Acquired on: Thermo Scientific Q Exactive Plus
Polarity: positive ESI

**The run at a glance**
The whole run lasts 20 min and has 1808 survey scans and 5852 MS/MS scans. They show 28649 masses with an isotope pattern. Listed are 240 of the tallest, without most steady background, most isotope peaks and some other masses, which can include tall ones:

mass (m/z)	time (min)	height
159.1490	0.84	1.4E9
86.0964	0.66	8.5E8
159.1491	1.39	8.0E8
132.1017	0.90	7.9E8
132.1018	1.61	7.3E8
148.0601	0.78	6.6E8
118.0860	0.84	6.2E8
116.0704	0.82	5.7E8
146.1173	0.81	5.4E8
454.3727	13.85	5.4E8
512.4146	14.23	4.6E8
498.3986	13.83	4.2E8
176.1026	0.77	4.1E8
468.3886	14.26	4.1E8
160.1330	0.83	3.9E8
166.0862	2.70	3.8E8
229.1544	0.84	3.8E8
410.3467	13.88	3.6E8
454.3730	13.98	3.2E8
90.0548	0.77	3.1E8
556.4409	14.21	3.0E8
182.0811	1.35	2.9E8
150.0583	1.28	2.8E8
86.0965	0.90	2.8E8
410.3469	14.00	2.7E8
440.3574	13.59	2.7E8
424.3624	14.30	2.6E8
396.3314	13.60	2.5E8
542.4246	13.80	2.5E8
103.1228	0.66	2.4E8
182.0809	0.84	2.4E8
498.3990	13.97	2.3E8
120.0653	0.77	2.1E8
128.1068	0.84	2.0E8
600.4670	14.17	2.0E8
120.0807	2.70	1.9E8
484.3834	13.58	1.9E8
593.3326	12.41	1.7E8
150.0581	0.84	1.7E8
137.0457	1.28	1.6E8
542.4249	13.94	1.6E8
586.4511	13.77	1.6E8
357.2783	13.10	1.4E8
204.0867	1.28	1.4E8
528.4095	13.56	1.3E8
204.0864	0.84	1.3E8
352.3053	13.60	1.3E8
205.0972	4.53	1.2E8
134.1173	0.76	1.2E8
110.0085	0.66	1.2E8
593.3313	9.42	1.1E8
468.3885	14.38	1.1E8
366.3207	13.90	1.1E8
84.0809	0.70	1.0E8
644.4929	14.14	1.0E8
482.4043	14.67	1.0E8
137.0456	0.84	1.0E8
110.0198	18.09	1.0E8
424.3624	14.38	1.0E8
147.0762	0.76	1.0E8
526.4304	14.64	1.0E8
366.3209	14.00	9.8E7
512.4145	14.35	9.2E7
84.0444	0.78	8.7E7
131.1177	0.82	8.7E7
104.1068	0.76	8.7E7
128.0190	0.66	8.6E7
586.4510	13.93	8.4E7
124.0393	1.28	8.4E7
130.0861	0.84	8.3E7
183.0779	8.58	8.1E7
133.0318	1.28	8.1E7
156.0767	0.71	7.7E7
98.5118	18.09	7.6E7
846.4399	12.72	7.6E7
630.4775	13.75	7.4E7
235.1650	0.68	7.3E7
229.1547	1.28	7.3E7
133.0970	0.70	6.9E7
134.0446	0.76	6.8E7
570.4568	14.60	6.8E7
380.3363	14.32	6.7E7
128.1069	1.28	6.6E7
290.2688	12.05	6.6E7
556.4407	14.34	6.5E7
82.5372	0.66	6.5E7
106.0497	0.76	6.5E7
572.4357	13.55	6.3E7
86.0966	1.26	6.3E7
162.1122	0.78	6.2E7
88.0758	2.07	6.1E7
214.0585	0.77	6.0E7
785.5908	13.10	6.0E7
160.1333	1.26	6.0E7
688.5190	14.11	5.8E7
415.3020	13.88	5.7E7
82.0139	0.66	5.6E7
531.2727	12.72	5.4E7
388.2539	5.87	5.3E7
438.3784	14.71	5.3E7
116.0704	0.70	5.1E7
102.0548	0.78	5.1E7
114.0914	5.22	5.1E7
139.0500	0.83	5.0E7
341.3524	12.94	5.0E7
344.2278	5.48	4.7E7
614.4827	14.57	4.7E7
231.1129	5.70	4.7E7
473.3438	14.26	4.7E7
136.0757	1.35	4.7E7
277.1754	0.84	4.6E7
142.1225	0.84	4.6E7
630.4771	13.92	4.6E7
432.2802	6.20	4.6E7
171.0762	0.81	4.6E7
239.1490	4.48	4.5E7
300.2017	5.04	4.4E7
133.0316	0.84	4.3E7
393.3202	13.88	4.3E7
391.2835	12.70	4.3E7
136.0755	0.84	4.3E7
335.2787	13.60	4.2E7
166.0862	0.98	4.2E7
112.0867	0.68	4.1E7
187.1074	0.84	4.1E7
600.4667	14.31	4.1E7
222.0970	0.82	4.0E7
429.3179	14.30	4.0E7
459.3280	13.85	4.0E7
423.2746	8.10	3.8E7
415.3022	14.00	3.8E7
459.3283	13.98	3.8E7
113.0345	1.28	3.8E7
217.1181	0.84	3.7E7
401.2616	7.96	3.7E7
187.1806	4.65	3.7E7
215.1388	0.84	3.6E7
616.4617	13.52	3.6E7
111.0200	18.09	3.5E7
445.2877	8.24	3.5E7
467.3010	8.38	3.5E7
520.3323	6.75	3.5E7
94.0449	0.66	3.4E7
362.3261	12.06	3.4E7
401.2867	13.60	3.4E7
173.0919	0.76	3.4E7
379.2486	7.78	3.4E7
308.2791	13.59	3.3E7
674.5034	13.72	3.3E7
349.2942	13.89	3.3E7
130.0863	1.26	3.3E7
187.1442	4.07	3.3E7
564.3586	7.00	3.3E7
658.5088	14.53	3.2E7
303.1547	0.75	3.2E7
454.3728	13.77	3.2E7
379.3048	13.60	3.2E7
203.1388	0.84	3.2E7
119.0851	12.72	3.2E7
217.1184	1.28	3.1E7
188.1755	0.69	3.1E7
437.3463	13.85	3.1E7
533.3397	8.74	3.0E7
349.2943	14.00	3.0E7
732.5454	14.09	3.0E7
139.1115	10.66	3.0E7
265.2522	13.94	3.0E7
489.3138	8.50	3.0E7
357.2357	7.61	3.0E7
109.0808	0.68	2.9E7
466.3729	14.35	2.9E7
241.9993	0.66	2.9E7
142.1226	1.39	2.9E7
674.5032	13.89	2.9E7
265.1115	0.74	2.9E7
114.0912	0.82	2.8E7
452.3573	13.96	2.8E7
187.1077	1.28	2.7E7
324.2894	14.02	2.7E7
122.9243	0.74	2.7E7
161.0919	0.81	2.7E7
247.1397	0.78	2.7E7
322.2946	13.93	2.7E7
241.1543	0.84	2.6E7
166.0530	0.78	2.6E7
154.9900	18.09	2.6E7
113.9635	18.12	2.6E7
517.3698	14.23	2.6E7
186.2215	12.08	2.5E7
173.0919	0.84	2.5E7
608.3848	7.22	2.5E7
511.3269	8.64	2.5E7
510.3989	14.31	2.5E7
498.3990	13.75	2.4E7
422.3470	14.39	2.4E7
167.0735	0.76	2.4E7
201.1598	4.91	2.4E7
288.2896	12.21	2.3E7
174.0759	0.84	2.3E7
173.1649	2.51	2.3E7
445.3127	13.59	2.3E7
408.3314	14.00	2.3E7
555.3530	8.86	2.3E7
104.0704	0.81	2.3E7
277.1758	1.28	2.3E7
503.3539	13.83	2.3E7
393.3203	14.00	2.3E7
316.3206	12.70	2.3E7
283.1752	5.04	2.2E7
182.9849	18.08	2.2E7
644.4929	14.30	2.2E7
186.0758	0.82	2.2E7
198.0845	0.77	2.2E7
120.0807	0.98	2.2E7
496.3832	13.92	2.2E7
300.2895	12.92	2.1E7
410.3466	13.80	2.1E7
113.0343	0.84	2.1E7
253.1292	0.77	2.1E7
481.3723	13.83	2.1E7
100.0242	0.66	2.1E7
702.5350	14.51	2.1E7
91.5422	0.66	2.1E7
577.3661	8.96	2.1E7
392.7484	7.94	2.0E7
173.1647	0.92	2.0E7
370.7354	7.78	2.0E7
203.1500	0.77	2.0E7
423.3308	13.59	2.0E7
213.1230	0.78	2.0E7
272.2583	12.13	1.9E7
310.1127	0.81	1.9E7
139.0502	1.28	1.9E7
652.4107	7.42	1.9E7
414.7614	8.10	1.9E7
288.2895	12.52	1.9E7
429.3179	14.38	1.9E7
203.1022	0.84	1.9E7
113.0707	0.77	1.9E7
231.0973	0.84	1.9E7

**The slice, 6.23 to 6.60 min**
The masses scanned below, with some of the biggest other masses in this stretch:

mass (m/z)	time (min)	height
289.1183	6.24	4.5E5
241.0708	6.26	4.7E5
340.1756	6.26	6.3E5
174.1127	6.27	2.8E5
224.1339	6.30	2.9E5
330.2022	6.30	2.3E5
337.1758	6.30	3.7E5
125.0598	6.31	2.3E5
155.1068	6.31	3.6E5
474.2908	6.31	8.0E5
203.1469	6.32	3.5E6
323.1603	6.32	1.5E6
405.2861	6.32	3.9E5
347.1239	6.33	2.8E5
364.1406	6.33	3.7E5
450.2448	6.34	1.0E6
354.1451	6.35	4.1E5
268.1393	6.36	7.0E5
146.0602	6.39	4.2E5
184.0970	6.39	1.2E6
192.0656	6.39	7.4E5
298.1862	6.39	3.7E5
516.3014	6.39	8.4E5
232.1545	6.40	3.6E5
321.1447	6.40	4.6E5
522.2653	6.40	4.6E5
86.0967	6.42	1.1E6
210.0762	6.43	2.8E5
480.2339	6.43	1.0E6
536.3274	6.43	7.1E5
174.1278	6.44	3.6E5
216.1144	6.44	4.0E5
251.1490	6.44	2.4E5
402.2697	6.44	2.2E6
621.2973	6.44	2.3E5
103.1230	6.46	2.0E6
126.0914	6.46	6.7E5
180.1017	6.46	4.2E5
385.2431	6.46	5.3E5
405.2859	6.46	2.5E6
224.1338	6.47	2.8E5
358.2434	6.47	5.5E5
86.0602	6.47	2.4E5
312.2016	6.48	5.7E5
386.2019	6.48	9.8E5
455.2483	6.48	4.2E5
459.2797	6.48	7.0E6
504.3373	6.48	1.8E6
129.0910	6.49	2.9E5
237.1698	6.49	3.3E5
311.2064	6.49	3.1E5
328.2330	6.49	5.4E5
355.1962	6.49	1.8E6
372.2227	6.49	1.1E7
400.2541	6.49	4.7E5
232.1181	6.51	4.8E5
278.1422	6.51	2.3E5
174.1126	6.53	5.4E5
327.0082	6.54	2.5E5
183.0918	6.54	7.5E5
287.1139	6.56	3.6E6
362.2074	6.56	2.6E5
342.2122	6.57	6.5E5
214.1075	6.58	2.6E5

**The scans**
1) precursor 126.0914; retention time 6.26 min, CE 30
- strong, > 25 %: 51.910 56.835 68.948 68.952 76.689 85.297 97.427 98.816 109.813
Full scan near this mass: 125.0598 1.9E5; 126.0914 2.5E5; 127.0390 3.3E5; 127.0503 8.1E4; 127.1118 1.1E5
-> The ion is C7H12NO+. Some main peaks are unassigned, so the spectrum may be mixed.

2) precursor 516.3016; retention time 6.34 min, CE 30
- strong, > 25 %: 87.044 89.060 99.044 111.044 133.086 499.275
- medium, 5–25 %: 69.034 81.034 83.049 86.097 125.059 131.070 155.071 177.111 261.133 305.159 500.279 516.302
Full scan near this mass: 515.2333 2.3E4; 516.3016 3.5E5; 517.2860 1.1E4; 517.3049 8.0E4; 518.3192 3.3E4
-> Tentative composition C22H46NO12+. Estimated probability 0.69.
Chance of each structure for C22H42O12 [M+NH4]+: OCCOCCOCCOCCOC1COC2C(OCCOCCOCCOCCO)COC12 (0.28); O=C(CCCCC(=O)OCCOCCOCCOCCO)OCCOCCOCCOCCO (0.06); OCCOCCOCCOCCOCCOC1COC2C(OCCOCCOCCO)COC12 (in silico) (0.03); not listed (0.63)
Assigned peaks: 69.034 C4H5O+; 81.034 C5H5O+; 83.049 C5H7O+; 87.044 C4H7O2+; 89.060 C4H9O2+; 99.044 C5H7O2+; 111.044 C6H7O2+; 125.059 C7H9O2+; 131.070 C6H11O3+; 133.086 C6H13O3+; 155.071 C8H11O3+; 177.111 C8H17O4+; 261.133 C12H21O6+; 499.275 C22H43O12+ loss of NH3; 516.302 precursor

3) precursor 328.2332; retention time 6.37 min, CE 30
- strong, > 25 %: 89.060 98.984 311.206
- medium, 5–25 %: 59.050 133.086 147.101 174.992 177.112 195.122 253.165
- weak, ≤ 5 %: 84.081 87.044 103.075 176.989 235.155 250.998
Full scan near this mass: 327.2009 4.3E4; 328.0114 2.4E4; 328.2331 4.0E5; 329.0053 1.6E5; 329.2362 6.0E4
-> C14H34NO7+; most likely C14H30O7 as [M+NH4]+. No structure assigned. Estimated probability 0.86.
Chance of each structure for C14H30O7 [M+NH4]+: OCCCOCCOCCOCCOCCOCCCO (0.08); COCCOCCOCCOCCOCCOCCOC (0.08); OCCCOCCCOCCOCCOCCOCCO (in silico) (0.04); CC(O)COC(C)COCCOCCOCCOCCO (in silico) (0.03); not listed (0.77)
Assigned peaks: 59.050 C3H7O+; 87.044 C4H7O2+; 89.060 C4H9O2+; 103.075 C5H11O2+; 133.086 C6H13O3+; 147.101 C7H15O3+; 177.112 C8H17O4+; 195.122 C8H19O5+ loss of C6H15NO2; 235.155 C11H23O5+; 253.165 C11H25O6+ loss of C3H9NO; 311.206 C14H31O7+ loss of NH3

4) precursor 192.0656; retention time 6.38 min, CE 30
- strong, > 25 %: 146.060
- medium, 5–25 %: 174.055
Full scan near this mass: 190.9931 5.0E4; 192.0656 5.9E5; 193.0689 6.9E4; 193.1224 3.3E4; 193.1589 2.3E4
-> Likely (2-oxo-2,3-dihydro-1H-indol-3-yl)acetic acid, O=C(O)CC1C(O)=Nc2ccccc21 (C10H9NO3, [M+H]+). Estimated probability 0.78.
Chance of each structure for C10H9NO3 [M+H]+: (2-oxo-2,3-dihydro-1H-indol-3-yl)acetic acid, O=C(O)CC1C(O)=Nc2ccccc21 (0.78); 4-hydroxy-1,2-dihydroquinoline-2-carboxylic acid, O=C(O)C1C=C(O)c2ccccc2N1 (0.03); not listed (0.19)
Assigned peaks: 146.060 C9H8NO+ loss of CH2O2; 174.055 C10H8NO2+ loss of H2O

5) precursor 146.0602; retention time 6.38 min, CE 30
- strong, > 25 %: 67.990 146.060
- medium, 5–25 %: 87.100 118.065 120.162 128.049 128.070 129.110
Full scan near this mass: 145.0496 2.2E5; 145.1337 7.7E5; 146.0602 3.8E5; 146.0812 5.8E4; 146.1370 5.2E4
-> Comes out with scan 4, whose fragments include this mass, so it may be a piece broken off in the ion source. Without that clue: Tentative composition C9H8NO+. May be an in-source fragment.

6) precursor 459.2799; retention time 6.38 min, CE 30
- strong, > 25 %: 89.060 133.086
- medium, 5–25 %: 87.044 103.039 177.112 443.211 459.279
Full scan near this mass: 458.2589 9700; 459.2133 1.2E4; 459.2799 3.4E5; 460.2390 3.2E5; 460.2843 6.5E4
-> Likely decaethylene glycol, OCCOCCOCCOCCOCCOCCOCCOCCOCCOCCO (C20H42O11, [M+H]+). Estimated probability 0.78. Likely class: Organooxygen compounds.
Chance of each structure for C20H42O11 [M+H]+: decaethylene glycol, OCCOCCOCCOCCOCCOCCOCCOCCOCCOCCO (0.78); not listed (0.22)
Assigned peaks: 87.044 C4H7O2+; 89.060 C4H9O2+ (*CCOCCO); 103.039 C4H7O3+; 133.086 C6H13O3+ (*CCOCCOCCO); 177.112 C8H17O4+ (*CCOCCOCCOCCO); 459.279 precursor

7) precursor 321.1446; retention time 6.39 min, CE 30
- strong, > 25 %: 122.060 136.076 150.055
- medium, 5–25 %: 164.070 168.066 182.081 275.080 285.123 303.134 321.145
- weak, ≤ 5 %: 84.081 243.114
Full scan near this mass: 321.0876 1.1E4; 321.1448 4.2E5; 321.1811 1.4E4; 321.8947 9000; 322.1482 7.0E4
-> Tentative composition C16H21N2O5+. Estimated probability 0.56.
Chance of each structure for C16H20N2O5 [M+H]+: CC1=C(O)C(=CO)C(CO)=CN1Cc1cnc(C)c(O)c1CO (0.07); Cc1ncc(Cc2nc(C)c(O)c(CO)c2CO)c(CO)c1O (0.04); Cc1ncc(CO)c(Cc2nc(C)c(O)c(CO)c2CO)c1O (0.04); CC1=C(O)C(=CO)C(CO)=CN1Cc1c(CO)cnc(C)c1O (0.03); not listed (0.82)
Assigned peaks: 84.081 C5H10N+; 122.060 C7H8NO+ loss of C9H13NO4; 136.076 C8H10NO+ loss of C8H11NO4; 150.055 C8H8NO2+ loss of C8H13NO3; 164.070 C9H10NO2+ loss of C7H11NO3; 168.066 C8H10NO3+ loss of C8H11NO2; 182.081 C9H12NO3+ loss of C7H9NO2; 285.123 C16H17N2O3+ loss of 2 H2O; 303.134 C16H19N2O4+ loss of H2O; 321.145 precursor

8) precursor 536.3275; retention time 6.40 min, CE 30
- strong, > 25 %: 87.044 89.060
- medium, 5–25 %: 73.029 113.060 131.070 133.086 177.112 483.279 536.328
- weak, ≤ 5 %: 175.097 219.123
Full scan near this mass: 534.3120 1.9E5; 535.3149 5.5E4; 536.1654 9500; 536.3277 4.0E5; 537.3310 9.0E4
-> C22H50NO13+; most likely C22H46O13 as [M+NH4]+. No structure assigned. Estimated probability 0.82.
Assigned peaks: 73.029 C3H5O2+; 87.044 C4H7O2+; 89.060 C4H9O2+; 113.060 C6H9O2+; 131.070 C6H11O3+; 133.086 C6H13O3+; 175.097 C8H15O4+; 177.112 C8H17O4+; 219.123 C10H19O5+; 483.279 C22H43O11+ loss of 2 H2O + NH3; 536.328 precursor

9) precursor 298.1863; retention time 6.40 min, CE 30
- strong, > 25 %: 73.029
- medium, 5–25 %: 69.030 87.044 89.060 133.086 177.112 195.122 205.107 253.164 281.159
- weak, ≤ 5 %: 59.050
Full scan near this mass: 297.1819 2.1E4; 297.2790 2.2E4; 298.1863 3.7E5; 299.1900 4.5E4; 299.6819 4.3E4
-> [M+NH4]+ of C12H24O7; best candidate, uncertain: COCCOCCOCCOCCOCCOC=O. Estimated probability 0.63.
Chance of each structure for C12H24O7 [M+NH4]+: COCCOCCOCCOCCOCCOC=O (0.63); O=CCOCCOCCOCCOCCOCCO (0.06); not listed (0.31)
Assigned peaks: 59.050 C3H7O+; 73.029 C3H5O2+; 87.044 C4H7O2+; 89.060 C4H9O2+; 133.086 C6H13O3+ loss of C6H15NO4; 177.112 C8H17O4+ loss of C4H11NO3; 195.122 C8H19O5+ loss of C4H9NO2; 205.107 C9H17O5+; 253.164 C11H25O6+ loss of CH3NO; 281.159 C12H25O7+ loss of NH3

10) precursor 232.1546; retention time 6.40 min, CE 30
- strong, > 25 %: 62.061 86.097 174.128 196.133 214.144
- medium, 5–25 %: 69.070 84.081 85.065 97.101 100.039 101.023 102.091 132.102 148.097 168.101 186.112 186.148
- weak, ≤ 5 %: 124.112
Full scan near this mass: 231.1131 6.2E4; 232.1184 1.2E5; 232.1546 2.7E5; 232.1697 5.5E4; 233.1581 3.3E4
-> The ion is C11H22NO4+. Estimated probability 0.99.
Assigned peaks: 62.061 C2H8NO+ loss of C9H14O3; 69.070 C5H9+ loss of C6H13NO4; 84.081 C5H10N+ loss of C6H12O4; 85.065 C5H9O+ loss of C6H13NO3; 86.097 C5H12N+ loss of C6H10O4; 97.101 C7H13+ loss of C4H9NO4; 100.039 C4H6NO2+ loss of C7H16O2; 101.023 C4H5O3+ loss of C7H17NO; 102.091 C5H12NO+ loss of C6H10O3; 124.112 C8H14N+ loss of C3H8O4; 132.102 C6H14NO2+ loss of C5H8O2; 148.097 C6H14NO3+ loss of C5H8O; 168.101 C9H14NO2+; 186.112 C9H16NO3+ loss of C2H6O; 186.148 C10H20NO2+ loss of CH2O2; 196.133 C11H18NO2+ loss of 2 H2O; 214.144 C11H20NO3+ loss of H2O

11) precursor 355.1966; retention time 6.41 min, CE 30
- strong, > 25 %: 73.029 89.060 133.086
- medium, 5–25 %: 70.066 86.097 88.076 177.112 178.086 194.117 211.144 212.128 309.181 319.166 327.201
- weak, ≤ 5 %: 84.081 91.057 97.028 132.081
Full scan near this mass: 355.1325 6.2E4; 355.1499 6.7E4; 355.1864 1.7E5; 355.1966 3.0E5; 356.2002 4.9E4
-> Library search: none. Candidate ion formulas, none certain: C15H31O9+ 0.58. Top candidate: [M+H]+ of C15H30O9. Under C15H31O9+: assigned product ions: 327.201 C14H31O8+, 177.112 C8H17O4+, 133.086 C6H13O3+, 97.028 C5H5O2+, 89.060 C4H9O2+, 73.029 C3H5O2+. The spectrum may be mixed.

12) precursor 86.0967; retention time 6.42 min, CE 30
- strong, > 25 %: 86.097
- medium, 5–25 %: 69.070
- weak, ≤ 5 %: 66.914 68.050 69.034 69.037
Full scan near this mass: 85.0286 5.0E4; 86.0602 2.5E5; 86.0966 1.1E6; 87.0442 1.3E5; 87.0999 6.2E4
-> Tentative composition C5H12N+. May be an in-source fragment. Estimated probability 0.74.
Assigned peaks: 69.070 C5H9+ loss of NH3; 86.097 precursor

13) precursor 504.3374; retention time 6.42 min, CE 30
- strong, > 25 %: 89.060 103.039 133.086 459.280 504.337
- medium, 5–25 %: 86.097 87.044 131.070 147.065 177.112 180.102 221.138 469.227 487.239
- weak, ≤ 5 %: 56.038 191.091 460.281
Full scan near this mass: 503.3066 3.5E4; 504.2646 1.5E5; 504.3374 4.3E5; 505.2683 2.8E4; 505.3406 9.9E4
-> C22H50NO11+; most likely C22H46O11 as [M+NH4]+. No structure assigned. Estimated probability 0.75. Likely class: Organooxygen compounds.
Assigned peaks: 87.044 C4H7O2+; 89.060 C4H9O2+; 103.039 C4H7O3+; 131.070 C6H11O3+; 133.086 C6H13O3+; 147.065 C6H11O4+; 177.112 C8H17O4+; 180.102 C10H14NO2+; 191.091 C8H15O5+; 221.138 C10H21O5+; 459.280 C20H43O11+ loss of C2H7N; 504.337 precursor

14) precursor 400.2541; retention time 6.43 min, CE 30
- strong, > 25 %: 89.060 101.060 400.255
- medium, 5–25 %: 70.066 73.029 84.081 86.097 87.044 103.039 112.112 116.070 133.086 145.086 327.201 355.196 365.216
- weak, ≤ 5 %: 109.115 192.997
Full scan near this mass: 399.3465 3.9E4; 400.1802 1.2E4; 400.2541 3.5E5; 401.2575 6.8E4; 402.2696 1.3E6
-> C17H38NO9+; most likely C17H34O9 as [M+NH4]+. No structure assigned. Estimated probability 0.97.
Chance of each structure for C17H34O9 [M+NH4]+: OCCOCCOCCOCCOCCOCCOCCOCC1CO1 (0.08); CCC(=O)OCCOCCOCCOCCOCCOCCOCCO (in silico) (0.06); CCOC(=O)CCOCCOCCOCCOCCOCCOCCO (0.04); O=CCCOCCOCCOCCOCCOCCOCCOCCO (in silico) (0.04); CC(=O)COCCOCCOCCOCCOCCOCCOCCO (in silico) (0.03); not listed (0.75)
Assigned peaks: 73.029 C3H5O2+; 87.044 C4H7O2+; 89.060 C4H9O2+; 101.060 C5H9O2+; 103.039 C4H7O3+; 133.086 C6H13O3+; 145.086 C7H13O3+; 327.201 C14H31O8+ loss of C3H7NO; 355.196 C15H31O9+ loss of C2H7N; 365.216 C17H33O8+ loss of H2O + NH3; 400.255 precursor

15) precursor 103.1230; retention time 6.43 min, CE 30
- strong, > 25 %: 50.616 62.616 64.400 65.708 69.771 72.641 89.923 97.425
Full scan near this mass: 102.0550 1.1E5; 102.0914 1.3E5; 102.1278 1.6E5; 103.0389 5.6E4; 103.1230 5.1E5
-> Tentative composition C5H15N2+. This ion alone may not settle the call. Some main peaks are unassigned, so the spectrum may be mixed.

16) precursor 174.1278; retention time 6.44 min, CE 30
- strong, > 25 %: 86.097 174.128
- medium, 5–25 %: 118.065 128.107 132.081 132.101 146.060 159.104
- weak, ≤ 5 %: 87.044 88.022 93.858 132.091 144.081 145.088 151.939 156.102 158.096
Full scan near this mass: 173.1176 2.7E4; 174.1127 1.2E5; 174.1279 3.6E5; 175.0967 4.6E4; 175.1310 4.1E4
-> The ion is C12H16N+. Estimated probability 1.00.
Chance of each structure for C12H15N [M+H]+: 2,2,4-Trimethyl-1,2-dihydroquinoline, CC1=CC(C)(C)Nc2ccccc21 (0.35); not listed (0.65)
Assigned peaks: 86.097 C5H12N+ loss of C7H4; 118.065 C8H8N+ loss of C4H8; 132.081 C9H10N+ loss of C3H6; 144.081 C10H10N+ loss of C2H6; 158.096 C11H12N+ loss of CH4; 159.104 C11H13N+•; 174.128 precursor

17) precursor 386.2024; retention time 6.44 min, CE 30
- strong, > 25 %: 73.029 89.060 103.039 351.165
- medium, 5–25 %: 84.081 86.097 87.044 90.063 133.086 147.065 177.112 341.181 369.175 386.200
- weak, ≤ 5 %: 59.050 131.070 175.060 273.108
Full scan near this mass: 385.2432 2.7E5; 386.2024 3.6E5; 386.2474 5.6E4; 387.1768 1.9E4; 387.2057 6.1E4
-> C15H32NO10+; most likely C15H28O10 as [M+NH4]+. No structure assigned. Estimated probability 0.95. Likely class: Carboxylic acids and derivatives.
Chance of each structure for C15H28O10 [M+NH4]+: O=COCCOCCOCCOCCOCCOCCOCC(=O)O (in silico) (0.17); O=COC(=O)COCCOCCOCCOCCOCCOCCO (in silico) (0.04); not listed (0.79)
Assigned peaks: 59.050 C3H7O+; 73.029 C3H5O2+; 87.044 C4H7O2+; 89.060 C4H9O2+; 103.039 C4H7O3+; 131.070 C6H11O3+; 133.086 C6H13O3+; 147.065 C6H11O4+; 175.060 C7H11O5+; 177.112 C8H17O4+; 341.181 C14H29O9+ loss of CH3NO; 351.165 C15H27O9+ loss of H2O + NH3; 369.175 C15H29O10+ loss of NH3; 386.200 precursor

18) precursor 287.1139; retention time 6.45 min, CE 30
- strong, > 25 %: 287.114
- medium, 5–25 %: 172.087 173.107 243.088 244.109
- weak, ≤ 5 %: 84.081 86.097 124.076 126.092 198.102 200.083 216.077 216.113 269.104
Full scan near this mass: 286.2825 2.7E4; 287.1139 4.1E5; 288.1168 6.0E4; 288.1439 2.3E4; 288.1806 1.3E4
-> [M+H]+ of C14H14N4O3; best candidate, uncertain: 10-(2-hydroxyethyl)-7,8-dimethylbenzo[g]pteridine-2,4-dione, Cc1cc2nc3c(=O)[nH]c(=O)nc-3n(CCO)c2cc1C. Estimated probability 0.67. Likely class: Pteridines and derivatives.
Chance of each structure for C14H14N4O3 [M+H]+: 10-(2-hydroxyethyl)-7,8-dimethylbenzo[g]pteridine-2,4-dione, Cc1cc2nc3c(=O)[nH]c(=O)nc-3n(CCO)c2cc1C (0.67); not listed (0.33)
Assigned peaks: 84.081 C5H10N+; 124.076 C7H10NO+ loss of C7H5N3O2; 172.087 C10H10N3+ loss of C4H5NO3; 173.107 C11H13N2+ loss of C3H2N2O3; 198.102 C12H12N3+ loss of C2H3NO3; 216.077 C11H10N3O2+ loss of C3H5NO; 216.113 C12H14N3O+ loss of C2HNO2; 243.088 C12H11N4O2+ loss of C2H4O; 244.109 C13H14N3O2+ loss of HNCO; 269.104 C14H13N4O2+ loss of H2O; 287.114 precursor

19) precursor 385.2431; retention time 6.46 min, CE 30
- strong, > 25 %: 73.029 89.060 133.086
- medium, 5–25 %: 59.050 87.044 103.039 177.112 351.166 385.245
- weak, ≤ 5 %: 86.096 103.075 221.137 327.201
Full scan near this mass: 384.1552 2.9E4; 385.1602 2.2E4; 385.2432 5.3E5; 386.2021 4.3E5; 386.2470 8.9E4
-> C17H37O9+; most likely C17H36O9 as [M+H]+. No structure assigned. Estimated probability 0.93. Likely class: Organooxygen compounds.
Chance of each structure for C17H36O9 [M+H]+: COCCOCCOCCOCCOCCOCCOCCOCCO (0.15); CC(CO)OCCOCCOCCOCCOCCOCCOCCO (in silico) (0.08); CC(O)COCCOCCOCCOCCOCCOCCOCCO (0.05); OCCCOCCOCCOCCOCCOCCOCCOCCO (in silico) (0.03); not listed (0.69)
Assigned peaks: 59.050 C3H7O+; 73.029 C3H5O2+; 87.044 C4H7O2+; 89.060 C4H9O2+; 103.039 C4H7O3+; 103.075 C5H11O2+; 133.086 C6H13O3+; 177.112 C8H17O4+; 221.137 C10H21O5+ loss of C7H16O4; 327.201 C14H31O8+ loss of C3H6O; 385.245 precursor

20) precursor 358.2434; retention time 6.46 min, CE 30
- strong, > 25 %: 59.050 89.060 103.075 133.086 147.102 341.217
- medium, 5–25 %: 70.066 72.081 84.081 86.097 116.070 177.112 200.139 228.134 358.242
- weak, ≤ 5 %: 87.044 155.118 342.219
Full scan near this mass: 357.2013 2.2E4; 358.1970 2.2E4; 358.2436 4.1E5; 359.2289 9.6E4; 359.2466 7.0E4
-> The ion is C15H36NO8+. Estimated probability 1.00. Likely class: Organooxygen compounds.
Assigned peaks: 59.050 C3H7O+; 87.044 C4H7O2+; 89.060 C4H9O2+; 103.075 C5H11O2+; 133.086 C6H13O3+; 147.102 C7H15O3+; 177.112 C8H17O4+; 341.217 C15H33O8+ loss of NH3; 358.242 precursor

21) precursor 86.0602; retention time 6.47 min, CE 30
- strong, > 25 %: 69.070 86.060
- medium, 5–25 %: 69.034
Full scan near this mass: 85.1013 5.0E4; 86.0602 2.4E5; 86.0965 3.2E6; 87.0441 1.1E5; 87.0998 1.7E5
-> The ion is C4H8NO+. May be an in-source fragment. The spectrum may be mixed.

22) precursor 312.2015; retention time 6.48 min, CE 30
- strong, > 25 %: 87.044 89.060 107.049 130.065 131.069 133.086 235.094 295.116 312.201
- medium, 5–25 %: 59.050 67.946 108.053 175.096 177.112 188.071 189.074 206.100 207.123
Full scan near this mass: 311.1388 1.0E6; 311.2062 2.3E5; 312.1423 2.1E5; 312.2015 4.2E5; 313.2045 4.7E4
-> The ion is C13H30NO7+. Estimated probability 1.00.
Assigned peaks: 59.050 C3H7O+; 87.044 C4H7O2+; 89.060 C4H9O2+; 107.049 C7H7O+; 133.086 C6H13O3+ loss of C7H17NO4; 177.112 C8H17O4+ loss of C5H13NO3; 207.123 C9H19O5+ loss of C4H11NO2; 312.201 precursor

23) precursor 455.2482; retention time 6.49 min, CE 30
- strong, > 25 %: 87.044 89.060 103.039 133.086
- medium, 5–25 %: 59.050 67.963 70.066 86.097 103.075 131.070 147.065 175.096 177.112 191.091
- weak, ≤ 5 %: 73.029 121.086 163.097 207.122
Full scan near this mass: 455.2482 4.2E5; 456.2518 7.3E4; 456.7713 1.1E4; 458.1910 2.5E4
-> The ion is C20H39O11+. Estimated probability 0.99.
Chance of each structure for C20H38O11 [M+H]+: O=C1COCCOCCOCCOCCOCCOCCOCCOCCOCCO1 (in silico) (0.13); COC(=O)CCOCCOCCOCCOCCOCCOCCOCCC(=O)OC (0.09); not listed (0.78)
Assigned peaks: 59.050 C3H7O+; 73.029 C3H5O2+; 87.044 C4H7O2+; 89.060 C4H9O2+; 103.039 C4H7O3+; 103.075 C5H11O2+; 121.086 C5H13O3+; 131.070 C6H11O3+; 133.086 C6H13O3+; 147.065 C6H11O4+; 163.097 C7H15O4+; 175.096 C8H15O4+; 177.112 C8H17O4+; 191.091 C8H15O5+; 207.122 C9H19O5+

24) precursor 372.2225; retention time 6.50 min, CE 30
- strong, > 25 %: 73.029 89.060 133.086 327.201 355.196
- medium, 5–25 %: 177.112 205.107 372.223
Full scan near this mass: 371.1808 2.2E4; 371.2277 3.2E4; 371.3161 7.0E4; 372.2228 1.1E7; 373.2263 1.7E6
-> C15H34NO9+; most likely C15H30O9 as [M+NH4]+. No structure assigned. Estimated probability 0.98.
Chance of each structure for C15H30O9 [M+NH4]+: O=COCCOCCOCCOCCOCCOCCOCCO (in silico) (0.22); O=C(O)CCOCCOCCOCCOCCOCCOCCO (0.05); not listed (0.73)
Assigned peaks: 73.029 C3H5O2+; 89.060 C4H9O2+; 133.086 C6H13O3+; 177.112 C8H17O4+ loss of C7H17NO5; 327.201 C14H31O8+ loss of CH3NO; 355.196 C15H31O9+ loss of NH3; 372.223 precursor

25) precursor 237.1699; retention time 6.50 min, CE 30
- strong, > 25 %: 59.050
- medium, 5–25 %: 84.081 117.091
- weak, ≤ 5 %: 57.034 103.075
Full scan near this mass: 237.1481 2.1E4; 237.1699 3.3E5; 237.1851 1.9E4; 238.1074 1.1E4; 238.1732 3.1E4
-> C11H25O5+; most likely C11H24O5 as [M+H]+. No structure assigned. Estimated probability 0.97. Likely class: Organooxygen compounds.
Assigned peaks: 57.034 C3H5O+; 59.050 C3H7O+ loss of C8H18O4; 103.075 C5H11O2+ loss of C6H14O3; 117.091 C6H13O2+ loss of C5H12O3

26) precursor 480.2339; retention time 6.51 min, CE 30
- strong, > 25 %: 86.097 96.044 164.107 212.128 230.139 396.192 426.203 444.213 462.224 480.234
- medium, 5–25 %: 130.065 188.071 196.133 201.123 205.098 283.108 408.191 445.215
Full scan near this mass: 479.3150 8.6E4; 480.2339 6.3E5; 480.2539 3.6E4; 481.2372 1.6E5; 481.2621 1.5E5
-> C23H34N3O8+; most likely C23H33N3O8 as [M+H]+. No structure assigned. Estimated probability 0.90. Likely class: Carboxylic acids and derivatives.
Chance of each structure for C23H33N3O8 [M+H]+: CC(C)CC(NCC(=O)C(O)C(O)C(O)CO)C(=O)NC(Cc1c[nH]c2ccccc12)C(=O)O (in silico) (0.15); CCC(C)C(NCC(=O)C(O)C(O)C(O)CO)C(=O)NC(Cc1c[nH]c2ccccc12)C(=O)O (in silico) (0.04); not listed (0.81)
Assigned peaks: 86.097 C5H12N+; 96.044 C5H6NO+; 130.065 C9H8N+; 164.107 C10H14NO+; 188.071 C11H10NO2+; 196.133 C11H18NO2+; 201.123 C9H17N2O3+; 205.098 C11H13N2O2+; 212.128 C11H18NO3+; 230.139 C11H20NO4+; 396.192 C22H26N3O4+; 408.191 C23H26N3O4+; 426.203 C23H28N3O5+ loss of 3 H2O; 444.213 C23H30N3O6+ loss of 2 H2O; 462.224 C23H32N3O7+ loss of H2O; 480.234 precursor

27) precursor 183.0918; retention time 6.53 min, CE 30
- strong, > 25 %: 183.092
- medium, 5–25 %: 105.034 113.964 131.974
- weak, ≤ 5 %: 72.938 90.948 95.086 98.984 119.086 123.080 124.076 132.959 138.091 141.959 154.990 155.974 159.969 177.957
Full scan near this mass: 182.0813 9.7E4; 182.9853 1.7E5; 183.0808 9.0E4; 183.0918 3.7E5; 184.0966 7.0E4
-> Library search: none. Formula: undetermined. Fragments with one fitting formula: 95.086 C7H11+. The spectrum may be mixed.

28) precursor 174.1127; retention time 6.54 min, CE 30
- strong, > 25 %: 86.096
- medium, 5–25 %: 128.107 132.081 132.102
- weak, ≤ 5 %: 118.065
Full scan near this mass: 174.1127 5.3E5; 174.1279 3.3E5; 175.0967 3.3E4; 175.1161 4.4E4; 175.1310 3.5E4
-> Tentatively N-acetyl-l-leucine, CC(=O)NC(CC(C)C)C(=O)O or a related isomer (C8H15NO3, [M+H]+). Estimated probability 0.62. Likely class: Carboxylic acids and derivatives.
Assigned peaks: 86.096 C5H12N+ loss of C3H4O3; 128.107 C7H14NO+ loss of CH2O2; 132.102 C6H14NO2+ loss of C2H2O

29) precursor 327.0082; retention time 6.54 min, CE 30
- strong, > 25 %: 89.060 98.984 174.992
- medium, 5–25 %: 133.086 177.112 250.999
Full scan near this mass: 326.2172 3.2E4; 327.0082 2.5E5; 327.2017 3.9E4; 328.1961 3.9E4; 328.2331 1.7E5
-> The ion is C9H19Cl3O4P+. Estimated probability 0.98. Likely class: Organic phosphoric acids and derivatives.
Chance of each structure for C9H18Cl3O4P [M+H]+: Tris(1-chloro-2-propyl)phosphate, CC(CCl)OP(=O)(OC(C)CCl)OC(C)CCl (0.28); bis(1-chloropropan-2-yl) 2-chloropropyl phosphate, CC(Cl)COP(=O)(OC(C)CCl)OC(C)CCl (0.05); Tris(2-chloropropyl) phosphate, CC(Cl)COP(=O)(OCC(C)Cl)OCC(C)Cl (0.04); not listed (0.63)

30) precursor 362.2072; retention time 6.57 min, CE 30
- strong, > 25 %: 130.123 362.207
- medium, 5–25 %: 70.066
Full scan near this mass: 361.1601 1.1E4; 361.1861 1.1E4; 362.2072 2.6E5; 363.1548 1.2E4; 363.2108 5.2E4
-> C19H28N3O4+; most likely C19H27N3O4 as [M+H]+. No structure assigned. Estimated probability 0.81.
Assigned peaks: 70.066 C4H8N+; 130.123 C7H16NO+; 362.207 precursor

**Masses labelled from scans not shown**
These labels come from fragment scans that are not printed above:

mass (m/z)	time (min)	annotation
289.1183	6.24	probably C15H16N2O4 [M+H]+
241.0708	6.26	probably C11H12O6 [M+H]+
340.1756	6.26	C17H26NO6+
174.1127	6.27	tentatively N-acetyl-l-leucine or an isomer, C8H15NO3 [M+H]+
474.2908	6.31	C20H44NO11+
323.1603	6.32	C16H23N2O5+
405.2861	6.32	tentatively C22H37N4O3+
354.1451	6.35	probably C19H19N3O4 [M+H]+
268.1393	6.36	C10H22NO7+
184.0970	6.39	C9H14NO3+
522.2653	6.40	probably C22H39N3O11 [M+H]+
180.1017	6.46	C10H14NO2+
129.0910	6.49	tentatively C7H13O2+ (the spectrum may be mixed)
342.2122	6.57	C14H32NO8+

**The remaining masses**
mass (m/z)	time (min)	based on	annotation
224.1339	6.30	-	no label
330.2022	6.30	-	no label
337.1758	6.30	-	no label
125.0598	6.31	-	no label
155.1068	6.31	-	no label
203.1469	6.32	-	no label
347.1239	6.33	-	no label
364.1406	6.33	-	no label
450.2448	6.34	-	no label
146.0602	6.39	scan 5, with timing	C9H8NO+, probably an in-source fragment of the molecule that gives 192.0656 (likely (2-oxo-2,3-dihydro-1H-indol-3-yl)acetic acid)
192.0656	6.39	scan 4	likely (2-oxo-2,3-dihydro-1H-indol-3-yl)acetic acid, C10H9NO3 [M+H]+
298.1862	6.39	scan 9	tentatively COCCOCCOCCOCCOCCOC=O, C12H24O7 [M+NH4]+, usually a lab contaminant
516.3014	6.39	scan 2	tentatively C22H46NO12+
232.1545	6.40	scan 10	C11H22NO4+
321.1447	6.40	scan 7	tentatively C16H21N2O5+
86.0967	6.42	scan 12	tentatively C5H12N+
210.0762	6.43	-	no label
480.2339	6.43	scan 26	probably C23H33N3O8 [M+H]+
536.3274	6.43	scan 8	probably C22H46O13 [M+NH4]+
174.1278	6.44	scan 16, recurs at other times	C12H16N+ (perhaps background, or a peak's tail)
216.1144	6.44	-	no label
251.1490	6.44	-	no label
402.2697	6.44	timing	probably [M+NH4]+ of the molecule that gives 385.2431 (C17H36O9)
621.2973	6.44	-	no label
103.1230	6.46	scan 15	tentatively C5H15N2+ (the spectrum may be mixed)
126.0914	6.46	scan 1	probably C7H12NO+ (the spectrum may be mixed)
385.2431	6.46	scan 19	probably C17H36O9 [M+H]+
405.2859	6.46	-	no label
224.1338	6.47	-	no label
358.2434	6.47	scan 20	C15H36NO8+
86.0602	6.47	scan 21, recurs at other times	probably C4H8NO+ (the spectrum may be mixed) (perhaps background, or a peak's tail)
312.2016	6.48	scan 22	C13H30NO7+
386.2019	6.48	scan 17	probably C15H28O10 [M+NH4]+
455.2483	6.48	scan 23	C20H39O11+
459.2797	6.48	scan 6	likely decaethylene glycol, C20H42O11 [M+H]+, usually a lab contaminant
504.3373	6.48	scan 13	probably C22H46O11 [M+NH4]+
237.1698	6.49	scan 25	probably C11H24O5 [M+H]+
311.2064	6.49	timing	probably [M+H]+ of the molecule that gives 328.2330 (C14H30O7)
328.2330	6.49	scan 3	probably C14H30O7 [M+NH4]+
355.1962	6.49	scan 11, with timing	probably [M+H]+ of the molecule that gives 372.2227 (C15H30O9), in a PEG-type series, so probably a contaminant
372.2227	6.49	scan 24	probably C15H30O9 [M+NH4]+, in a PEG-type series, so probably a contaminant
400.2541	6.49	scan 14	probably C17H34O9 [M+NH4]+
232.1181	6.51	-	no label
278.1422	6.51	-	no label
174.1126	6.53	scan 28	tentatively N-acetyl-l-leucine or an isomer, C8H15NO3 [M+H]+
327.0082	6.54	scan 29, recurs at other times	C9H19Cl3O4P+ (perhaps background, or a peak's tail)
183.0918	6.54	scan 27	no label
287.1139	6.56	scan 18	tentatively 10-(2-hydroxyethyl)-7,8-dimethylbenzo[g]pteridine-2,4-dione, C14H14N4O3 [M+H]+
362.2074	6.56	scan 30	probably C19H27N3O4 [M+H]+
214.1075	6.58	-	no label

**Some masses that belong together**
- At 6.39 min, 2 masses probably come from one molecule, likely (2-oxo-2,3-dihydro-1H-indol-3-yl)acetic acid (C10H9NO3): 192.0656 [M+H]+ and 146.0602 fragment.
- At 6.46 min, 2 masses probably come from one molecule, C17H36O9: 385.2431 [M+H]+ and 402.2697 [M+NH4]+.
- At 6.49 min, 2 masses probably come from one molecule, C15H30O9, in a PEG-type series, so probably a contaminant: 372.2227 [M+NH4]+ and 355.1962 [M+H]+.
- At 6.49 min, 2 masses probably come from one molecule, C14H30O7: 328.2330 [M+NH4]+ and 311.2064 [M+H]+.